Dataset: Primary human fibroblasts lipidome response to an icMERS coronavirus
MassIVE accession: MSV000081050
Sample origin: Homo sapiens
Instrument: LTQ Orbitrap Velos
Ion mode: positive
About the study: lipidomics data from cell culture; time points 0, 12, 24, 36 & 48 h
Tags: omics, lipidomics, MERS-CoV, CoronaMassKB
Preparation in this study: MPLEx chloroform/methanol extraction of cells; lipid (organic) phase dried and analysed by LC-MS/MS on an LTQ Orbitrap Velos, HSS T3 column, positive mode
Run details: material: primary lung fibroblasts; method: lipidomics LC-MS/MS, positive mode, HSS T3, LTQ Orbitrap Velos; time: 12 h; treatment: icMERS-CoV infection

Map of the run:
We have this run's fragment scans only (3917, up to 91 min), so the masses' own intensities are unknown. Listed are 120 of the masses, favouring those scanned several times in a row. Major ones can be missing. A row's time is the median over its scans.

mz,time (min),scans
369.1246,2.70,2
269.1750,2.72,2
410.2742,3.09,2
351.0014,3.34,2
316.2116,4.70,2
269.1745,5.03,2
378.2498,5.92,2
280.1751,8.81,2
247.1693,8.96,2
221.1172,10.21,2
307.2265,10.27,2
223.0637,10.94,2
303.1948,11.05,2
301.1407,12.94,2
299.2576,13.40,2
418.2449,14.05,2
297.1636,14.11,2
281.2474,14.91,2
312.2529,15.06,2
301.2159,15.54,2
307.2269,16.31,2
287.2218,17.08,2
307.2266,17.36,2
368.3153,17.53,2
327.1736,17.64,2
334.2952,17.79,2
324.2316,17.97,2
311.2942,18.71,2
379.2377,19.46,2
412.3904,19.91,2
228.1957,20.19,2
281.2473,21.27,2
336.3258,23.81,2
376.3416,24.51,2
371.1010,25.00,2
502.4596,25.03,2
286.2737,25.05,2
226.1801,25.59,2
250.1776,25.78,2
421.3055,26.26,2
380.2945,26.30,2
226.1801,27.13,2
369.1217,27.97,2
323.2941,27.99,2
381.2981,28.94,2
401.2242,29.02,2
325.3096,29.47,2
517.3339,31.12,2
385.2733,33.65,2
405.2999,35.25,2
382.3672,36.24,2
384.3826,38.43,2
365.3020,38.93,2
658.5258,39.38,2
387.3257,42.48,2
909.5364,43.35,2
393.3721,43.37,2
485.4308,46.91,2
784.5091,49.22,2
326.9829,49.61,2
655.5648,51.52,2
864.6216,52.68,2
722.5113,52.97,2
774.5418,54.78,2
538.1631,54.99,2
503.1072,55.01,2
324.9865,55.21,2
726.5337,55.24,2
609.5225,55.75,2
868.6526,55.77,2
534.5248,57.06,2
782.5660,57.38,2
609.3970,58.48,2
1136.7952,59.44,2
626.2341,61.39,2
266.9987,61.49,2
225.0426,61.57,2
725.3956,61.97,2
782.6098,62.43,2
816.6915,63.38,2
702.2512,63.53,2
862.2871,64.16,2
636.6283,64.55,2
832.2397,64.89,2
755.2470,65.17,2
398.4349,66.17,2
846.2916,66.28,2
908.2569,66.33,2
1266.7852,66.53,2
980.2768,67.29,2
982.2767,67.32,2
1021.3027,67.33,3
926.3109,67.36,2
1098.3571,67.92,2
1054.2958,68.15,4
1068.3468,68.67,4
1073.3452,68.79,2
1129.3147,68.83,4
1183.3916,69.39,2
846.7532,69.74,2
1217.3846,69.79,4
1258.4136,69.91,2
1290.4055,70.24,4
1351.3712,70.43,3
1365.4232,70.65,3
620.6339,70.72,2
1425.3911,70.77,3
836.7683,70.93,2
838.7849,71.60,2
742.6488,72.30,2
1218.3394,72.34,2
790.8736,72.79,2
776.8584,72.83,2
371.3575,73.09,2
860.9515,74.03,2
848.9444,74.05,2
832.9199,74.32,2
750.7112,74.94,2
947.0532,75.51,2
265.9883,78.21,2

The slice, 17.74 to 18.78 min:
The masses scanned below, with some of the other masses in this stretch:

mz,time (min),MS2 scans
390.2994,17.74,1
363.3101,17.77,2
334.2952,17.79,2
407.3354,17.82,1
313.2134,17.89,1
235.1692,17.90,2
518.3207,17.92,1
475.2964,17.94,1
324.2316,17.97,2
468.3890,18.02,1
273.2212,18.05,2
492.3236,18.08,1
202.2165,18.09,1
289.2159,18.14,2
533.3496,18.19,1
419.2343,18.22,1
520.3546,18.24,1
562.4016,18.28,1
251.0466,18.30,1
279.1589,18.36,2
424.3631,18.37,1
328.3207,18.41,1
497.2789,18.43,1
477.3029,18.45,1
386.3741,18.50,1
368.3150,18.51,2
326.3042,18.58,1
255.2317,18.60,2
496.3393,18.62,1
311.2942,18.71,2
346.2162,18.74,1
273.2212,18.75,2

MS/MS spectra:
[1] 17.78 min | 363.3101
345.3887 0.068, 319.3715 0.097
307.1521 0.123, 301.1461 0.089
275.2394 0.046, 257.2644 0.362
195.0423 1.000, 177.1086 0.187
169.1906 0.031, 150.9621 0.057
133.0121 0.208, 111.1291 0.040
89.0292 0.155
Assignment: Ion formula C20H43O5+; adduct and structure open. A better scan would help confirm this.

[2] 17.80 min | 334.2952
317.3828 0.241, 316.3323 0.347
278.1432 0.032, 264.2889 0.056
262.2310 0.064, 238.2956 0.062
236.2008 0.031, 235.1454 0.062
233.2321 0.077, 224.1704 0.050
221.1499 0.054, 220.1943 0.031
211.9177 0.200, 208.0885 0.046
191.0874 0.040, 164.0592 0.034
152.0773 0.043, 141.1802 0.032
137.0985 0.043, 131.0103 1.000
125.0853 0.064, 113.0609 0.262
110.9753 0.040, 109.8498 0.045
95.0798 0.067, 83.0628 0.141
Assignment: Tentative composition C18H40NO4+. A better scan would help confirm this. Much of the strong signal is not assigned to this ion.

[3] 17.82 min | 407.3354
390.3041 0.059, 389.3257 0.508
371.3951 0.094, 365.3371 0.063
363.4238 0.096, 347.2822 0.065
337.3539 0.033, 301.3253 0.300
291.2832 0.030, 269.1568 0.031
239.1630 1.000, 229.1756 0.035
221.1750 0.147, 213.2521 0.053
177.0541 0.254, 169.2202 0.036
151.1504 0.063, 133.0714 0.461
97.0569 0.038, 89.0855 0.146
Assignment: Tentative composition C22H47O6+. A better scan would help confirm this. Much of the strong signal is not assigned to this ion.

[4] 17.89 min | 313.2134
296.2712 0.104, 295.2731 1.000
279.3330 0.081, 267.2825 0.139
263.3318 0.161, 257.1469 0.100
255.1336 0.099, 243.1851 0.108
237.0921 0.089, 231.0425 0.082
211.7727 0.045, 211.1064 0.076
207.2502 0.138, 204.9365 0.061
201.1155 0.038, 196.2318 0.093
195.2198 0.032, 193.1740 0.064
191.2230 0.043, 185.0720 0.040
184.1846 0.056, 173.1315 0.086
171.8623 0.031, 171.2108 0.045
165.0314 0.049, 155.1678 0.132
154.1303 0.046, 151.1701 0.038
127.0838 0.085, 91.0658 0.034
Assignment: Ion formula C19H30NaO2+; adduct and structure open. Another ion of the same compound would help confirm this. Much of the strong signal is not assigned to this ion.

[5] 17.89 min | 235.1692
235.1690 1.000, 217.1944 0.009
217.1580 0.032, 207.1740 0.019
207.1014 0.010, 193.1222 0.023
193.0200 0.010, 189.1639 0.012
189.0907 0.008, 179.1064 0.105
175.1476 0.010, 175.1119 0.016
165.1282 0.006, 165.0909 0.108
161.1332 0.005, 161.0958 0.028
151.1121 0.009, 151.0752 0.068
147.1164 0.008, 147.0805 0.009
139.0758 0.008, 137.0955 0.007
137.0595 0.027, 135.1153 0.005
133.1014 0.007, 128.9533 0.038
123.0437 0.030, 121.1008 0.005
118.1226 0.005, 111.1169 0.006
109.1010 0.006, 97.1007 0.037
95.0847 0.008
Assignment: Ion formula C15H23O2+; adduct and structure open. (p = 1.00).
Fragment ions:
235.1690: C15H23O2+ (precursor)
217.1580: C15H21O+ (loss of H2O)
207.1740: C14H23O+ (loss of CO)
193.1222: C12H17O2+ (loss of C3H6)
189.1639: C14H21+ (loss of CH2O2)
179.1064: C11H15O2+ (loss of C4H8)
175.1476: C13H19+ (loss of C2H4O2)
175.1119: C12H15O+ (loss of C3H8O)
165.1282: C11H17O+ (loss of C4H6O)
165.0909: C10H13O2+ (loss of C5H10)
161.1332: C12H17+ (loss of C3H6O2)
161.0958: C11H13O+ (loss of C4H10O)
151.1121: C10H15O+ (loss of C5H8O)
151.0752: C9H11O2+ (loss of C6H12)
147.1164: C11H15+ (loss of C4H8O2)
147.0805: C10H11O+ (loss of C5H12O)
139.0758: C8H11O2+ (loss of C7H12)
137.0955: C9H13O+ (loss of C6H10O)
137.0595: C8H9O2+ (loss of C7H14)
133.1014: C10H13+
123.0437: C7H7O2+
121.1008: C9H13+
111.1169: C8H15+
109.1010: C8H13+
97.1007: C7H13+
95.0847: C7H11+

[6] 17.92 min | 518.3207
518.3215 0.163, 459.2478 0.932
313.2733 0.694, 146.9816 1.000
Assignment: Likely formula C24H50NO7P ([M+Na]+, ion C24H50NNaO7P+). (p = 1.00).
Fragment ions:
518.3215: C24H50NNaO7P+ (precursor)
459.2478: C21H41NaO7P+ (loss of C3H9N)
313.2733: C19H37O3+
146.9816: C2H5NaO4P+

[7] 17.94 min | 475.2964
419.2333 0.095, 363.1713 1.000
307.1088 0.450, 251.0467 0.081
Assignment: Likely formula C28H43O4P ([M+H]+, ion C28H44O4P+). (p = 0.99).
Fragment ions:
419.2333: C24H36O4P+ (loss of C4H8)
363.1713: C20H28O4P+
307.1088: C16H20O4P+
251.0467: C12H12O4P+
Chance of each structure for C28H43O4P [M+H]+:
bis(2,4-ditert-butylphenyl) hydrogen phosphate, CC(C)(C)c1ccc(OP(=O)(O)Oc2ccc(C(C)(C)C)cc2C(C)(C)C)c(C(C)(C)C)c1, p=36%
other, p=64%

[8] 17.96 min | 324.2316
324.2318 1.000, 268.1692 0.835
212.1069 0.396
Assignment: Ion formula C22H30NO+; adduct and structure open. (p = 1.00).
Fragment ions:
324.2318: C22H30NO+ (precursor)
268.1692: C18H22NO+ (loss of C4H8)
212.1069: C14H14NO+

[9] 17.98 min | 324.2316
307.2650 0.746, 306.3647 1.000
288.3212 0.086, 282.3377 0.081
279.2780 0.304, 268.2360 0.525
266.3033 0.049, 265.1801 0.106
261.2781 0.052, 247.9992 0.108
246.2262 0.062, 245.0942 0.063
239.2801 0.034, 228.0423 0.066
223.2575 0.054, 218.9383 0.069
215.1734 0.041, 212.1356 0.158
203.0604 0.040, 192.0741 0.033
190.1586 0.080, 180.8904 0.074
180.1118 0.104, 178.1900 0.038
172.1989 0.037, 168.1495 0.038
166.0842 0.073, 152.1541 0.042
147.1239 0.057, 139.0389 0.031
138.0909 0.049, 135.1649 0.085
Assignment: Ion formula C22H30NO+; adduct and structure open. A better scan would help confirm this. Much of the strong signal is not assigned to this ion.

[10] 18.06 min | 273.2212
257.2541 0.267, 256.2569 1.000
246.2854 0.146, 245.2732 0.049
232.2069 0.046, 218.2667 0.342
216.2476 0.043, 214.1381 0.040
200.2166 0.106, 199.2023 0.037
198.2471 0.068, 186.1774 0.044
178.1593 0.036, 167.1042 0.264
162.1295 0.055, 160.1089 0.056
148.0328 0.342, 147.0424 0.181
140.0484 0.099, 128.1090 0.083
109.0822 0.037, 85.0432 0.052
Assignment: Ion formula C19H29O+; adduct and structure open. A better scan would help confirm this. Much of the strong signal is not assigned to this ion.

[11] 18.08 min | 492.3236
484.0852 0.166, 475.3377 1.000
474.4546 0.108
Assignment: Tentative composition C28H47NO4P+. Another ion of the same compound would help confirm this. Much of the strong signal is not assigned to this ion.

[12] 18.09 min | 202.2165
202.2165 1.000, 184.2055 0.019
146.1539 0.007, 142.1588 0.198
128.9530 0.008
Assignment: Likely formula C12H27NO ([M+H]+, ion C12H28NO+). (p = 0.87).
Fragment ions:
202.2165: C12H28NO+ (precursor)
184.2055: C12H26N+ (loss of H2O)
142.1588: C9H20N+ (loss of C3H8O)

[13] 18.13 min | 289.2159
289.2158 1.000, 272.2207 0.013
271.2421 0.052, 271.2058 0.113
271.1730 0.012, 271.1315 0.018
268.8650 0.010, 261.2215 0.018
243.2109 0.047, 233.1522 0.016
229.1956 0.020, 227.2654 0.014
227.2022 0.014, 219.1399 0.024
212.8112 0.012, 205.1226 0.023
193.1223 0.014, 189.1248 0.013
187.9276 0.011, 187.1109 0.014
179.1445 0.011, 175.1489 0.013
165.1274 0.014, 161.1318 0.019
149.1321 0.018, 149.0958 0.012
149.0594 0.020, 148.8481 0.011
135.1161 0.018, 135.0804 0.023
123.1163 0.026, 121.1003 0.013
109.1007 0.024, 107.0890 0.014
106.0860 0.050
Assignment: Ion formula C19H29O2+; adduct and structure open. (p = 1.00).
Fragment ions:
289.2158: C19H29O2+ (precursor)
271.2058: C19H27O+ (loss of H2O)
261.2215: C18H29O+ (loss of CO)
243.2109: C18H27+ (loss of CH2O2)
229.1956: C17H25+ (loss of C2H4O2)
205.1226: C13H17O2+ (loss of C6H12)
193.1223: C12H17O2+ (loss of C7H12)
187.1109: C13H15O+
165.1274: C11H17O+
161.1318: C12H17+
149.1321: C11H17+
149.0958: C10H13O+
149.0594: C9H9O2+
135.1161: C10H15+
135.0804: C9H11O+
123.1163: C9H15+
121.1003: C9H13+
109.1007: C8H13+

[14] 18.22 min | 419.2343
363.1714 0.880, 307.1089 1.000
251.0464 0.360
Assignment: Tentatively CC(C)(C)c1ccc(OP(=O)(O)Oc2ccccc2C(C)(C)C)c(C(C)(C)C)c1 or a related isomer (C24H35O4P, [M+H]+). (p = 0.50).
Fragment ions:
363.1714: C20H28O4P+ (loss of C4H8)
307.1089: C16H20O4P+
251.0464: C12H12O4P+
Chance of each structure for C24H35O4P [M+H]+:
CC(C)(C)c1ccc(OP(=O)(O)Oc2ccccc2C(C)(C)C)c(C(C)(C)C)c1, p=11%
CC(C)(C)c1ccc(OP(=O)(O)Oc2ccc(C(C)(C)C)cc2C(C)(C)C)cc1 (in silico), p=5%
other, p=84%

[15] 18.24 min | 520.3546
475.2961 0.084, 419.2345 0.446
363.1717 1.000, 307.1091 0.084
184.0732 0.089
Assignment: Likely formula C30H47O4P ([M+NH4]+, ion C30H51NO4P+). (p = 0.75).
Fragment ions:
475.2961: C28H44O4P+ (loss of C2H7N)
419.2345: C24H36O4P+
363.1717: C20H28O4P+
307.1091: C16H20O4P+
184.0732: C5H15NO4P+
Chance of each structure for C30H47O4P [M+NH4]+:
bis(2,4-ditert-butylphenyl) ethyl phosphate, CCOP(=O)(Oc1ccc(C(C)(C)C)cc1C(C)(C)C)Oc1ccc(C(C)(C)C)cc1C(C)(C)C, p=39%
other, p=61%

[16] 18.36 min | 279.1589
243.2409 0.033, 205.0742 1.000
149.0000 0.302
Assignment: Ion formula C16H23O4+; adduct and structure open. A better scan would help confirm this. Much of the strong signal is not assigned to this ion.

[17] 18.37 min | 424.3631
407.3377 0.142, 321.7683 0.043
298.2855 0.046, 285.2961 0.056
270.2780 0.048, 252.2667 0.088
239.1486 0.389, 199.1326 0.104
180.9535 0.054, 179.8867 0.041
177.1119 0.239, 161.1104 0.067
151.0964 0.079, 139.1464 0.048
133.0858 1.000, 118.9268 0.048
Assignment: Likely Laureth-5, CCCCCCCCCCCCOCCOCCOCCOCCOCCO or a close isomer (C22H46O6, [M+NH4]+). (p = 0.90).
Fragment ions:
407.3377: C22H47O6+ (loss of NH3)
239.1486: C10H23O6+
199.1326: C11H19O3+
151.0964: C6H15O4+
Chance of each structure for C22H46O6 [M+NH4]+:
Laureth-5, CCCCCCCCCCCCOCCOCCOCCOCCOCCO, p=42%
other, p=58%

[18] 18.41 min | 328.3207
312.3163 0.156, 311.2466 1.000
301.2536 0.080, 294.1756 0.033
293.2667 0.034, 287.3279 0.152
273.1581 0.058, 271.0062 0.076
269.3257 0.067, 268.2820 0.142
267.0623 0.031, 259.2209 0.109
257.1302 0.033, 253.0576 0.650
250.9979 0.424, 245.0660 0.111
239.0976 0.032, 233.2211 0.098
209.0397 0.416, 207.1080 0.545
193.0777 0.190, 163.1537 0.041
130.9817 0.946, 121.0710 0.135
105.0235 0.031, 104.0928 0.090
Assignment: Tentative composition C20H42NO2+. Much of the strong signal is not assigned to this ion.

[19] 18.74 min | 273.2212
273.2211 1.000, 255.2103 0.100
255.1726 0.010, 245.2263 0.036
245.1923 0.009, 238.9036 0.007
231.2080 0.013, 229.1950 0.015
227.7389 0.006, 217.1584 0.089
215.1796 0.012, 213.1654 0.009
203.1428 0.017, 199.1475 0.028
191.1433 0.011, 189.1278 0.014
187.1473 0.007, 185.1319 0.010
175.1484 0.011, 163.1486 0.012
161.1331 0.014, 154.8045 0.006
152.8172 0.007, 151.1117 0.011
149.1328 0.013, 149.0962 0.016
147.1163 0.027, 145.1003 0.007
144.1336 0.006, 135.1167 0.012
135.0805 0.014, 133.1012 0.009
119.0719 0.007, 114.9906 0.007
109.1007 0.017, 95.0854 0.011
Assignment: Ion formula C19H29O+; adduct and structure open. (p = 1.00).
Fragment ions:
273.2211: C19H29O+ (precursor)
255.2103: C19H27+ (loss of H2O)
245.2263: C18H29+ (loss of CO)
229.1950: C17H25+ (loss of C2H4O)
217.1584: C15H21O+ (loss of C4H8)
215.1796: C16H23+ (loss of C3H6O)
203.1428: C14H19O+ (loss of C5H10)
199.1475: C15H19+ (loss of C4H10O)
191.1433: C13H19O+ (loss of C6H10)
189.1278: C13H17O+ (loss of C6H12)
187.1473: C14H19+ (loss of C5H10O)
185.1319: C14H17+ (loss of C5H12O)
175.1484: C13H19+ (loss of C6H10O)
163.1486: C12H19+
161.1331: C12H17+
151.1117: C10H15O+
149.1328: C11H17+
149.0962: C10H13O+
147.1163: C11H15+
145.1003: C11H13+
135.1167: C10H15+
135.0805: C9H11O+
133.1012: C10H13+
109.1007: C8H13+
95.0854: C7H11+

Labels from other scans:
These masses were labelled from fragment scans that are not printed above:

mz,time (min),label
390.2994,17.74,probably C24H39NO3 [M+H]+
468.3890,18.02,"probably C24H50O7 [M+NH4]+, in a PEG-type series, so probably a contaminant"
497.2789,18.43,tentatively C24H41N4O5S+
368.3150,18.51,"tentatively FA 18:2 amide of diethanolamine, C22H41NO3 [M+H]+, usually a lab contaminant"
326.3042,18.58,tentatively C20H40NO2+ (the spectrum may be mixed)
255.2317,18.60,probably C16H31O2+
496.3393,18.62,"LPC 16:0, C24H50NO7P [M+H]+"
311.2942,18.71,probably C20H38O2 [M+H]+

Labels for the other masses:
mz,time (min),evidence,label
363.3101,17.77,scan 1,probably C20H43O5+
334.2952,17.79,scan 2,tentatively C18H40NO4+ (the spectrum may be mixed)
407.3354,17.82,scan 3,tentatively C22H47O6+ (the spectrum may be mixed)
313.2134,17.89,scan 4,probably C19H30NaO2+ (the spectrum may be mixed)
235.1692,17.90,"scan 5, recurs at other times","C15H23O2+ (perhaps background, or a peak's tail)"
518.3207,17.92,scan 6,probably C24H50NO7P [M+Na]+
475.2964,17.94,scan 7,probably C28H43O4P [M+H]+
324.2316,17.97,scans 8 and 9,C22H30NO+
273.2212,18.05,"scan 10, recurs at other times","probably C19H29O+ (the spectrum may be mixed) (perhaps background, or a peak's tail)"
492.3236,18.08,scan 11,tentatively C28H47NO4P+ (the spectrum may be mixed)
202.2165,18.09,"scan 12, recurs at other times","probably C12H27NO [M+H]+ (perhaps background, or a peak's tail)"
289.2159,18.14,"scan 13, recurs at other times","C19H29O2+ (perhaps background, or a peak's tail)"
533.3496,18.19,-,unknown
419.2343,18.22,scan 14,"tentatively CC(C)(C)c1ccc(OP(=O)(O)Oc2ccccc2C(C)(C)C)c(C(C)(C)C)c1 or an isomer, C24H35O4P [M+H]+, usually a lab contaminant"
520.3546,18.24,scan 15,probably C30H47O4P [M+NH4]+
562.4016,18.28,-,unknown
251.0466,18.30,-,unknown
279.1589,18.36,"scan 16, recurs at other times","probably C16H23O4+ (the spectrum may be mixed) (perhaps background, or a peak's tail)"
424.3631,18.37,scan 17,"likely Laureth-5 or an isomer, C22H46O6 [M+NH4]+, usually a lab contaminant"
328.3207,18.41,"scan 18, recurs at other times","tentatively C20H42NO2+ (the spectrum may be mixed) (perhaps background, or a peak's tail)"
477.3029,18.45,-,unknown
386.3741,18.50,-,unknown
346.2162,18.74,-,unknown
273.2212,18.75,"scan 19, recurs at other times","C19H29O+ (perhaps background, or a peak's tail)"